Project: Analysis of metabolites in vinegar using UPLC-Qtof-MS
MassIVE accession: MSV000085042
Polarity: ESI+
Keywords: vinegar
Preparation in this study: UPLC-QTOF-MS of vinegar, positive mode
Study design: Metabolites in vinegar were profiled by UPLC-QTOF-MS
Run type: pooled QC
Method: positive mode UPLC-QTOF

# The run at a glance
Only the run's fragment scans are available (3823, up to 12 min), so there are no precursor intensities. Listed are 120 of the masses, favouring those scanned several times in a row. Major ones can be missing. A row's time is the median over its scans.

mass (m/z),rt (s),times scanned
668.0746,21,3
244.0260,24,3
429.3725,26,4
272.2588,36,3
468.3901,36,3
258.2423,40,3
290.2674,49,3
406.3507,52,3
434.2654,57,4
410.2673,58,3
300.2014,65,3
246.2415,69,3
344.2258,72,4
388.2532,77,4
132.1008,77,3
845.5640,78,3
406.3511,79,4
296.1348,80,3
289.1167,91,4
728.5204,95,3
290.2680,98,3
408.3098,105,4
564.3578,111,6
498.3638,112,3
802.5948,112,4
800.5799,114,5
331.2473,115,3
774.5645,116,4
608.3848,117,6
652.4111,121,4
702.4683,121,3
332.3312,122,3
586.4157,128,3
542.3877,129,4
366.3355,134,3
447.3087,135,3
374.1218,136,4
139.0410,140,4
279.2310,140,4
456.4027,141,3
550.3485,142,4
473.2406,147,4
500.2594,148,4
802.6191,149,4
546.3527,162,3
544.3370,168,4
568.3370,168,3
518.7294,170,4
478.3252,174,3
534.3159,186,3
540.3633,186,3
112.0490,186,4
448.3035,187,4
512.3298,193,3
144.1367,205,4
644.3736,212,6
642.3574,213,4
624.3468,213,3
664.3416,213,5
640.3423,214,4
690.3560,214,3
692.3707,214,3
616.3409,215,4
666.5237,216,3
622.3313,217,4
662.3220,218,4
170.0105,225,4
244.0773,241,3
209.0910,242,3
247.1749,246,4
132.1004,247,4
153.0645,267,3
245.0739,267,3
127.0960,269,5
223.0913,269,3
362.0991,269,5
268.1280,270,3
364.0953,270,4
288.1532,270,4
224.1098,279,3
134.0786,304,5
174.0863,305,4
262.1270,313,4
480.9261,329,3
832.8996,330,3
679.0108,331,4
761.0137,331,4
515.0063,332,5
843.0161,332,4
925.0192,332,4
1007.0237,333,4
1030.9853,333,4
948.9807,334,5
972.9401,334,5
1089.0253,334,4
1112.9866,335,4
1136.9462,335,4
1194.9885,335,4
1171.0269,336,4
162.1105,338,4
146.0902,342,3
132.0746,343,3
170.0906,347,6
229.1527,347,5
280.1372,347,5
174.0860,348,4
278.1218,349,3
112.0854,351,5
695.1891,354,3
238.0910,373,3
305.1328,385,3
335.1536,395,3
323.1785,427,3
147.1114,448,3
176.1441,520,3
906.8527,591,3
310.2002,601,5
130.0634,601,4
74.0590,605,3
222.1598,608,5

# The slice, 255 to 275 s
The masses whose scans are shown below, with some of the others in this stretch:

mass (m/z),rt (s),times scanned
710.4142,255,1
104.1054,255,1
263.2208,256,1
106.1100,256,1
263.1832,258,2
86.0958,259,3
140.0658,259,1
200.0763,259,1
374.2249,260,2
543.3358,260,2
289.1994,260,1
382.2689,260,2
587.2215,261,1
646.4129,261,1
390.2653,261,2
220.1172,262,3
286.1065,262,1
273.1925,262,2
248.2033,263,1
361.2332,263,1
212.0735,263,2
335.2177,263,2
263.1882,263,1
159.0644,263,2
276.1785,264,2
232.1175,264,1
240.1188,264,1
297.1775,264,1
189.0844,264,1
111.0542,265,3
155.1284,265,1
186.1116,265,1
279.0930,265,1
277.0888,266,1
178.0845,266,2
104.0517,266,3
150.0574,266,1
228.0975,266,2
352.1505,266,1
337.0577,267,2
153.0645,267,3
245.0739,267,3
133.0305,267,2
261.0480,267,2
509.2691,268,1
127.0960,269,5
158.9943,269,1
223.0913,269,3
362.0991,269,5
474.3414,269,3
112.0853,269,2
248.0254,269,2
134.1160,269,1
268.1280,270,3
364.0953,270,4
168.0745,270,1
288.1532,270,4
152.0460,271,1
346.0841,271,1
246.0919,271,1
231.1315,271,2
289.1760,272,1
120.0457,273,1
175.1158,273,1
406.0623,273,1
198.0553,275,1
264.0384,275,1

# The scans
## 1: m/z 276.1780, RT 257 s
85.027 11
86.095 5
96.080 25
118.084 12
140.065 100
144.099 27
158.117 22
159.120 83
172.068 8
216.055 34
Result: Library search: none. No formula scored well. By mass alone: 118.084 C5H12NO2+, 86.095 C5H12N+.

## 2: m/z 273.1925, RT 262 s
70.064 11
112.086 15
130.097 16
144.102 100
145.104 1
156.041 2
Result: Tentative composition C12H25N4O3+. (p = 0.51).
Peak formulas, by exact mass:
  144.102 C7H14NO2+
  130.097 C5H12N3O+
  112.086 C5H10N3+
  70.064 C4H8N+

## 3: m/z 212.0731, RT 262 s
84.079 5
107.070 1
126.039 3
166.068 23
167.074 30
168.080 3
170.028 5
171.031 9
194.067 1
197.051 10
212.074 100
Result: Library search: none. Candidate ion formulas, none certain: C10H14NO2S+, score 0.84. Top candidate: [M+H]+ of C10H13NO2S. Assuming C10H14NO2S+: fragment formulas: 170.028 C7H8NO2S+, 166.068 C9H12NS+, 84.079 C5H10N+. Precursor loses C3H6 to 170.028, CH2O2 to 166.068.

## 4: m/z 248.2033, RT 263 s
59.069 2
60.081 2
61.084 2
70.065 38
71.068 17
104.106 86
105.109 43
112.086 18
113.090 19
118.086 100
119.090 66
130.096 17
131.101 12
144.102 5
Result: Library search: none. No formula scored well. By mass alone: 104.106 C5H14NO+, 70.065 C4H8N+. Possible markers: 104.106 (choline), 70.065 (proline immonium).

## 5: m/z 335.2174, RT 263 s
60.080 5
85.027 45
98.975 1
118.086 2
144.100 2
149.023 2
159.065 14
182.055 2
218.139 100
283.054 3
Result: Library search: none. Candidate ion formulas, none certain: C15H31N2O6+, score 0.11. By mass alone: 60.080 C3H10N+.

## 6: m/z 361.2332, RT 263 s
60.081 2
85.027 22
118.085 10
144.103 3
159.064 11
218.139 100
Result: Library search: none. Candidate ion formulas, none certain: C17H33N2O6+, score 0.12. By mass alone: 118.085 C5H12NO2+.

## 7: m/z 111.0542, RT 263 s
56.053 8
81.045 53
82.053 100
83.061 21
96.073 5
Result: C5H7N2O+; most likely C5H6N2O as [M+H]+. No structure assigned. (p = 0.99).
Structure candidates for C5H6N2O [M+H]+, most likely first:
  Imidazole-4-acetaldehyde, O=CCc1c[nH]cn1 49%
  other 51%
Peak formulas, by exact mass:
  83.061 C4H7N2+
  81.045 C4H5N2+

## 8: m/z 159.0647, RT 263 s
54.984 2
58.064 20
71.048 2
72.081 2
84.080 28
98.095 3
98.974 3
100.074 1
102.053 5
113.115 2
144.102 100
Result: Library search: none. No formula scored well.

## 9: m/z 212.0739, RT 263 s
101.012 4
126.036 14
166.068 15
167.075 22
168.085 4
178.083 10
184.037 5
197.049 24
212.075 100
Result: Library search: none. Candidate ion formulas, none certain: C10H14NO2S+, score 0.71. Top candidate: [M+H]+ of C10H13NO2S. Assuming C10H14NO2S+: assigned product ions: 168.085 C9H14NS+, 166.068 C9H12NS+, 126.036 C6H8NS+. Precursor loses CO2 to 168.085, CH2O2 to 166.068.

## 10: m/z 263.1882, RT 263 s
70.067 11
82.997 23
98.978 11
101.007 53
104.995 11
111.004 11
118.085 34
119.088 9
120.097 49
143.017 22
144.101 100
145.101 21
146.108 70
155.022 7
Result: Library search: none. No formula scored well. By mass alone: 70.067 C4H8N+.

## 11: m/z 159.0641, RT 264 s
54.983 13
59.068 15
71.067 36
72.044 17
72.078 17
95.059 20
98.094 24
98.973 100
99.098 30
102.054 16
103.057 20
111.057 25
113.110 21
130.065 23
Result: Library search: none. No formula scored well. By mass alone: 102.054 C4H8NO2+.

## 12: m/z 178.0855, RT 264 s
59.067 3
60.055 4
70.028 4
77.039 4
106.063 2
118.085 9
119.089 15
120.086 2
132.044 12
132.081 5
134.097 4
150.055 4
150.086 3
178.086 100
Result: Ion formula C10H12NO2+; adduct and structure open. (p = 0.97).
Peak formulas, by exact mass:
  178.086 precursor
  150.055 C8H8NO2+
  134.097 C9H12N+
  132.081 C9H10N+
  132.044 C8H6NO+
  106.063 C7H8N+
  77.039 C6H5+
  70.028 C3H4NO+

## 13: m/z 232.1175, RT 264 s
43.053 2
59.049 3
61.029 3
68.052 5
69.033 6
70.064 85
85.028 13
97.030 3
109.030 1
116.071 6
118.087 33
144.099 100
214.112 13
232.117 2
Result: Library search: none. No formula scored well. Precursor loses C6H10O5 to 70.064. By mass alone: 118.087 C5H12NO2+, 116.071 C5H10NO2+, 70.064 C4H8N+. Possible markers: 70.064 (proline immonium).

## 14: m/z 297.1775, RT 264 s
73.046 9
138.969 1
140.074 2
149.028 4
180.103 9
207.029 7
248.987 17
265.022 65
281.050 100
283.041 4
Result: Reads as siloxane background ion. (p = 0.95)

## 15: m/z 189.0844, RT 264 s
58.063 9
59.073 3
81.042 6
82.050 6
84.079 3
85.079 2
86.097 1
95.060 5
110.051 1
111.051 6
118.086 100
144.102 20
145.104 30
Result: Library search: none. No formula scored well. By mass alone: 118.086 C5H12NO2+, 58.063 C3H8N+.

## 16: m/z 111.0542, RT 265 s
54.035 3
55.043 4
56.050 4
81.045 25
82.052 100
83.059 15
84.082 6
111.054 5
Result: C5H7N2O+; most likely C5H6N2O as [M+H]+. No structure assigned. (p = 0.99).
Structure candidates for C5H6N2O [M+H]+, most likely first:
  Imidazole-4-acetaldehyde, O=CCc1c[nH]cn1 49%
  other 51%
Peak formulas, by exact mass:
  111.054 precursor
  83.059 C4H7N2+
  81.045 C4H5N2+

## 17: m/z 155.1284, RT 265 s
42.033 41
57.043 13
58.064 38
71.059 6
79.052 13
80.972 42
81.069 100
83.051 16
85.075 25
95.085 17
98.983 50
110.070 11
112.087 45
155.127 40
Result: C7H15N4+; most likely C7H14N4 as [M+H]+. No structure assigned. (p = 0.85).
Structure candidates for C7H14N4 [M+H]+, most likely first:
  1,3,6,8-tetrazatricyclo[4.3.1.13,8]undecane, C1CN2CN3CN1CN(C2)C3 15%
  CN1CN2CC(=N)CN(C1)C2 (in silico) 7%
  2-methyl-1,3,5,7-tetrazatricyclo[3.3.1.13,7]decane, CC1N2CN3CN(C2)CN1C3 5%
  other 73%
Peak formulas, by exact mass:
  155.127 precursor
  112.087 C5H10N3+
  110.070 C5H8N3+
  85.075 C4H9N2+
  71.059 C3H7N2+
  58.064 C3H8N+
  57.043 C2H5N2+
  42.033 C2H4N+

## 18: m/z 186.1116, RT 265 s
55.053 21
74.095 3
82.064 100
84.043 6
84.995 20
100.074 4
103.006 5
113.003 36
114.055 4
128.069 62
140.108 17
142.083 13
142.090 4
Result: C9H16NO3+; most likely C9H15NO3 as [M+H]+. No structure assigned. (p = 0.96).
Peak formulas, by exact mass:
  140.108 C8H14NO+
  128.069 C6H10NO2+
  84.043 C4H6NO+
  82.064 C5H8N+
  55.053 C4H7+

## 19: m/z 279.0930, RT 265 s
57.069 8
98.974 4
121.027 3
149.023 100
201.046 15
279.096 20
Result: Ion formula C18H16OP+; adduct and structure open. Some main peaks are unassigned, so the spectrum may be mixed.

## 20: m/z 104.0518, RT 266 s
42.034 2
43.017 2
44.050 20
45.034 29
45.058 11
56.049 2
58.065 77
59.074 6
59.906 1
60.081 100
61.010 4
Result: C4H10NS+; most likely C4H9NS as [M+H]+. No structure assigned. (p = 0.96).
Structure candidates for C4H9NS [M+H]+, most likely first:
  Thiomorpholine, C1CSCCN1 32%
  2-methyl-1,3-thiazolidine, CC1NCCS1 5%
  other 63%
Peak formulas, by exact mass:
  60.081 C3H10N+
  58.065 C3H8N+
  44.050 C2H6N+

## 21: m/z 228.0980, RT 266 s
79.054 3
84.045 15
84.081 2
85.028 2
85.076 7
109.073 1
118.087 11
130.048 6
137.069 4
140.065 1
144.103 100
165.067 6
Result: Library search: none. Candidate ion formulas, none certain: C9H14N3O4+, score 0.24; C7H19NO5P+, score 0.09. By mass alone: 144.103 C7H14NO2+, 118.087 C5H12NO2+, 85.076 C4H9N2+, 84.045 C4H6NO+. Possible markers: 84.045 (glutamate or glutamine fragment).

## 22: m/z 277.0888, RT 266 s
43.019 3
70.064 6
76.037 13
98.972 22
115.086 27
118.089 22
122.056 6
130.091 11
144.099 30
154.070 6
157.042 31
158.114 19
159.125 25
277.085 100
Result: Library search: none. No formula scored well. By mass alone: 115.086 C5H11N2O+, 76.037 C2H6NO2+, 70.064 C4H8N+, 43.019 C2H3O+. Possible markers: 70.064 (proline immonium).

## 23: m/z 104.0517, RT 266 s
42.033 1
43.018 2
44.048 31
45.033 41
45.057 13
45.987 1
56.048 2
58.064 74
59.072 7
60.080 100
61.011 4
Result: C4H10NS+; most likely C4H9NS as [M+H]+. No structure assigned. (p = 0.96).
Structure candidates for C4H9NS [M+H]+, most likely first:
  Thiomorpholine, C1CSCCN1 32%
  2-methyl-1,3-thiazolidine, CC1NCCS1 5%
  other 63%
Peak formulas, by exact mass:
  60.080 C3H10N+
  58.064 C3H8N+
  44.048 C2H6N+

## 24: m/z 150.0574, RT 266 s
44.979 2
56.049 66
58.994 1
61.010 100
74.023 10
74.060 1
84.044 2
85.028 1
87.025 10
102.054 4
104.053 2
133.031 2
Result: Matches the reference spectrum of Methionine. Formula C5H11NO2S, ion [M+H]+, structure CSCCC(N)C(=O)O.
Peak formulas, by exact mass:
  133.031 C5H9O2S+
  104.053 C4H10NS+
  102.054 C4H8NO2+
  87.025 C4H7S+
  85.028 C4H5O2+
  84.044 C4H6NO+
  74.023 C2H4NO2+
  61.010 C2H5S+
  58.994 C2H3S+
  56.049 C3H6N+
  44.979 CHS+

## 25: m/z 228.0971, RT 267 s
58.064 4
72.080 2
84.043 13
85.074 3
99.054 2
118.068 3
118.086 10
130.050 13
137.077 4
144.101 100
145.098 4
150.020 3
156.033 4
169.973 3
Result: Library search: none. Candidate ion formulas, none certain: C9H14N3O4+, score 0.76. Top candidate: [M+H]+ of C9H13N3O4. Assuming C9H14N3O4+: fragments: 145.098 C6H13N2O2+, 144.101 C7H14NO2+, 130.050 C5H8NO3+, 118.086 C5H12NO2+, 84.043 C4H6NO+.

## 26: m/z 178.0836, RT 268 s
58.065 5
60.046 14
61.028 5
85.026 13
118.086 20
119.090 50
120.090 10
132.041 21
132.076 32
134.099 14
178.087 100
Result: Ion formula C10H12NO2+; adduct and structure open. This scan alone may not settle the call.

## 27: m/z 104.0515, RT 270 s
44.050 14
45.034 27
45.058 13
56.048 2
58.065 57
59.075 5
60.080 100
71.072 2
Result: C4H10NS+; most likely C4H9NS as [M+H]+. No structure assigned. (p = 0.96).
Structure candidates for C4H9NS [M+H]+, most likely first:
  Thiomorpholine, C1CSCCN1 32%
  2-methyl-1,3-thiazolidine, CC1NCCS1 5%
  other 63%
Peak formulas, by exact mass:
  60.080 C3H10N+
  58.065 C3H8N+
  44.050 C2H6N+

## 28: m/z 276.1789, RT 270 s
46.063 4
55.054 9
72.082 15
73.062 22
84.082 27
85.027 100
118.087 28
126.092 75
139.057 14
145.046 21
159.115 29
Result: A weak lead: CAR 6:0;O, C13H25NO5, [M+H]+. (p = 0.67).
Peak formulas, by exact mass:
  159.115 C12H15+
  139.057 C4H11O5+
  126.092 C7H12NO+
  118.087 C5H12NO2+
  85.027 C4H5O2+
  84.082 C5H10N+
  72.082 C4H10N+
  55.054 C4H7+

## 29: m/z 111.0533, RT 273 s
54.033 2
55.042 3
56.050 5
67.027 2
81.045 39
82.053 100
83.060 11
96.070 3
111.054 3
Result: C5H7N2O+; most likely C5H6N2O as [M+H]+. No structure assigned. (p = 0.99).
Structure candidates for C5H6N2O [M+H]+, most likely first:
  Imidazole-4-acetaldehyde, O=CCc1c[nH]cn1 49%
  other 51%
Peak formulas, by exact mass:
  111.054 precursor
  83.060 C4H7N2+
  81.045 C4H5N2+
  56.050 C3H6N+

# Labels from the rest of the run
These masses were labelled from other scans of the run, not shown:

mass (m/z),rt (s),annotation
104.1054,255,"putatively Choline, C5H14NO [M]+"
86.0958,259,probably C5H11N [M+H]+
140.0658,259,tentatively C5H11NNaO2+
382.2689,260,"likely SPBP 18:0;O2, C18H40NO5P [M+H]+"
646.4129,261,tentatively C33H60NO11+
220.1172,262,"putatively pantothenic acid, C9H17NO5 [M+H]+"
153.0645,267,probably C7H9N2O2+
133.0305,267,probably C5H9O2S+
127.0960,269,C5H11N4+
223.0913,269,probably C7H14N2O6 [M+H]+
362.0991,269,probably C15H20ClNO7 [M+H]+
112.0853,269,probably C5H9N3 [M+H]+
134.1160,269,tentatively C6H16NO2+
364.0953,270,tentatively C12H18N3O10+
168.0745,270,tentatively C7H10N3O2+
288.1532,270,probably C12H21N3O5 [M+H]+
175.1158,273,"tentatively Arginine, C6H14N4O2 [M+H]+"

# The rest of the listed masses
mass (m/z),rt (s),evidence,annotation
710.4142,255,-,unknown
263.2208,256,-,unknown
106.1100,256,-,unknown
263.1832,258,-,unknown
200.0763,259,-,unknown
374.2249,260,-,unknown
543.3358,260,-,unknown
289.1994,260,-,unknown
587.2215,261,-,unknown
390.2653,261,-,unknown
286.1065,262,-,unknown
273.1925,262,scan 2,tentatively C12H25N4O3+
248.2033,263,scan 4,unknown
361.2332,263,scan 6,unknown
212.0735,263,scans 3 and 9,unknown
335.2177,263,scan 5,unknown
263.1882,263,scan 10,unknown
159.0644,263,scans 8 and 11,unknown
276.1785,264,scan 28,"tentatively CAR 6:0;O, C13H25NO5 [M+H]+"
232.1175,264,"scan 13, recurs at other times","unknown (perhaps background, or a peak's tail)"
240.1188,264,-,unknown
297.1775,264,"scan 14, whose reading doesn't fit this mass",unknown
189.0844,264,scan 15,unknown
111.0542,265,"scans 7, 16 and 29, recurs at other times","probably C5H6N2O [M+H]+ (perhaps background, or a peak's tail)"
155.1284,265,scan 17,probably C7H14N4 [M+H]+
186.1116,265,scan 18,probably C9H15NO3 [M+H]+
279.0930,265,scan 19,probably C18H16OP+ (the spectrum may be mixed)
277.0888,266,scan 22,unknown
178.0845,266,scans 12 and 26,C10H12NO2+
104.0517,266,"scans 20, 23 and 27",probably C4H9NS [M+H]+
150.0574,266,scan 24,"putatively Methionine, C5H11NO2S [M+H]+"
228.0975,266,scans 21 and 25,unknown
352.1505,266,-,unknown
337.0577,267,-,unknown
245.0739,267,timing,probably [M+Na]+ of the molecule that gives 223.0913 (C7H14N2O6)
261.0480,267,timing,probably [M+K]+ of the molecule that gives 223.0913 (C7H14N2O6)
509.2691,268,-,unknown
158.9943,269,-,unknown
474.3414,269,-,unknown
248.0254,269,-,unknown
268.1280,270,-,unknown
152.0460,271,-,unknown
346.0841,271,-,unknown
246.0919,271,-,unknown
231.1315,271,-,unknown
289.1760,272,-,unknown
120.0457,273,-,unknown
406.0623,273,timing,probably [M+2Na-H]+ of the molecule that gives 362.0991 (C15H20ClNO7)
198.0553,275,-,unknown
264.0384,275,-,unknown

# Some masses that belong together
- At 269 s, 3 masses probably come from one molecule, C7H14N2O6: 223.0913 [M+H]+, 245.0739 [M+Na]+ and 261.0480 [M+K]+.
- At 269 s, 2 masses probably come from one molecule, C15H20ClNO7: 362.0991 [M+H]+ and 406.0623 [M+2Na-H]+.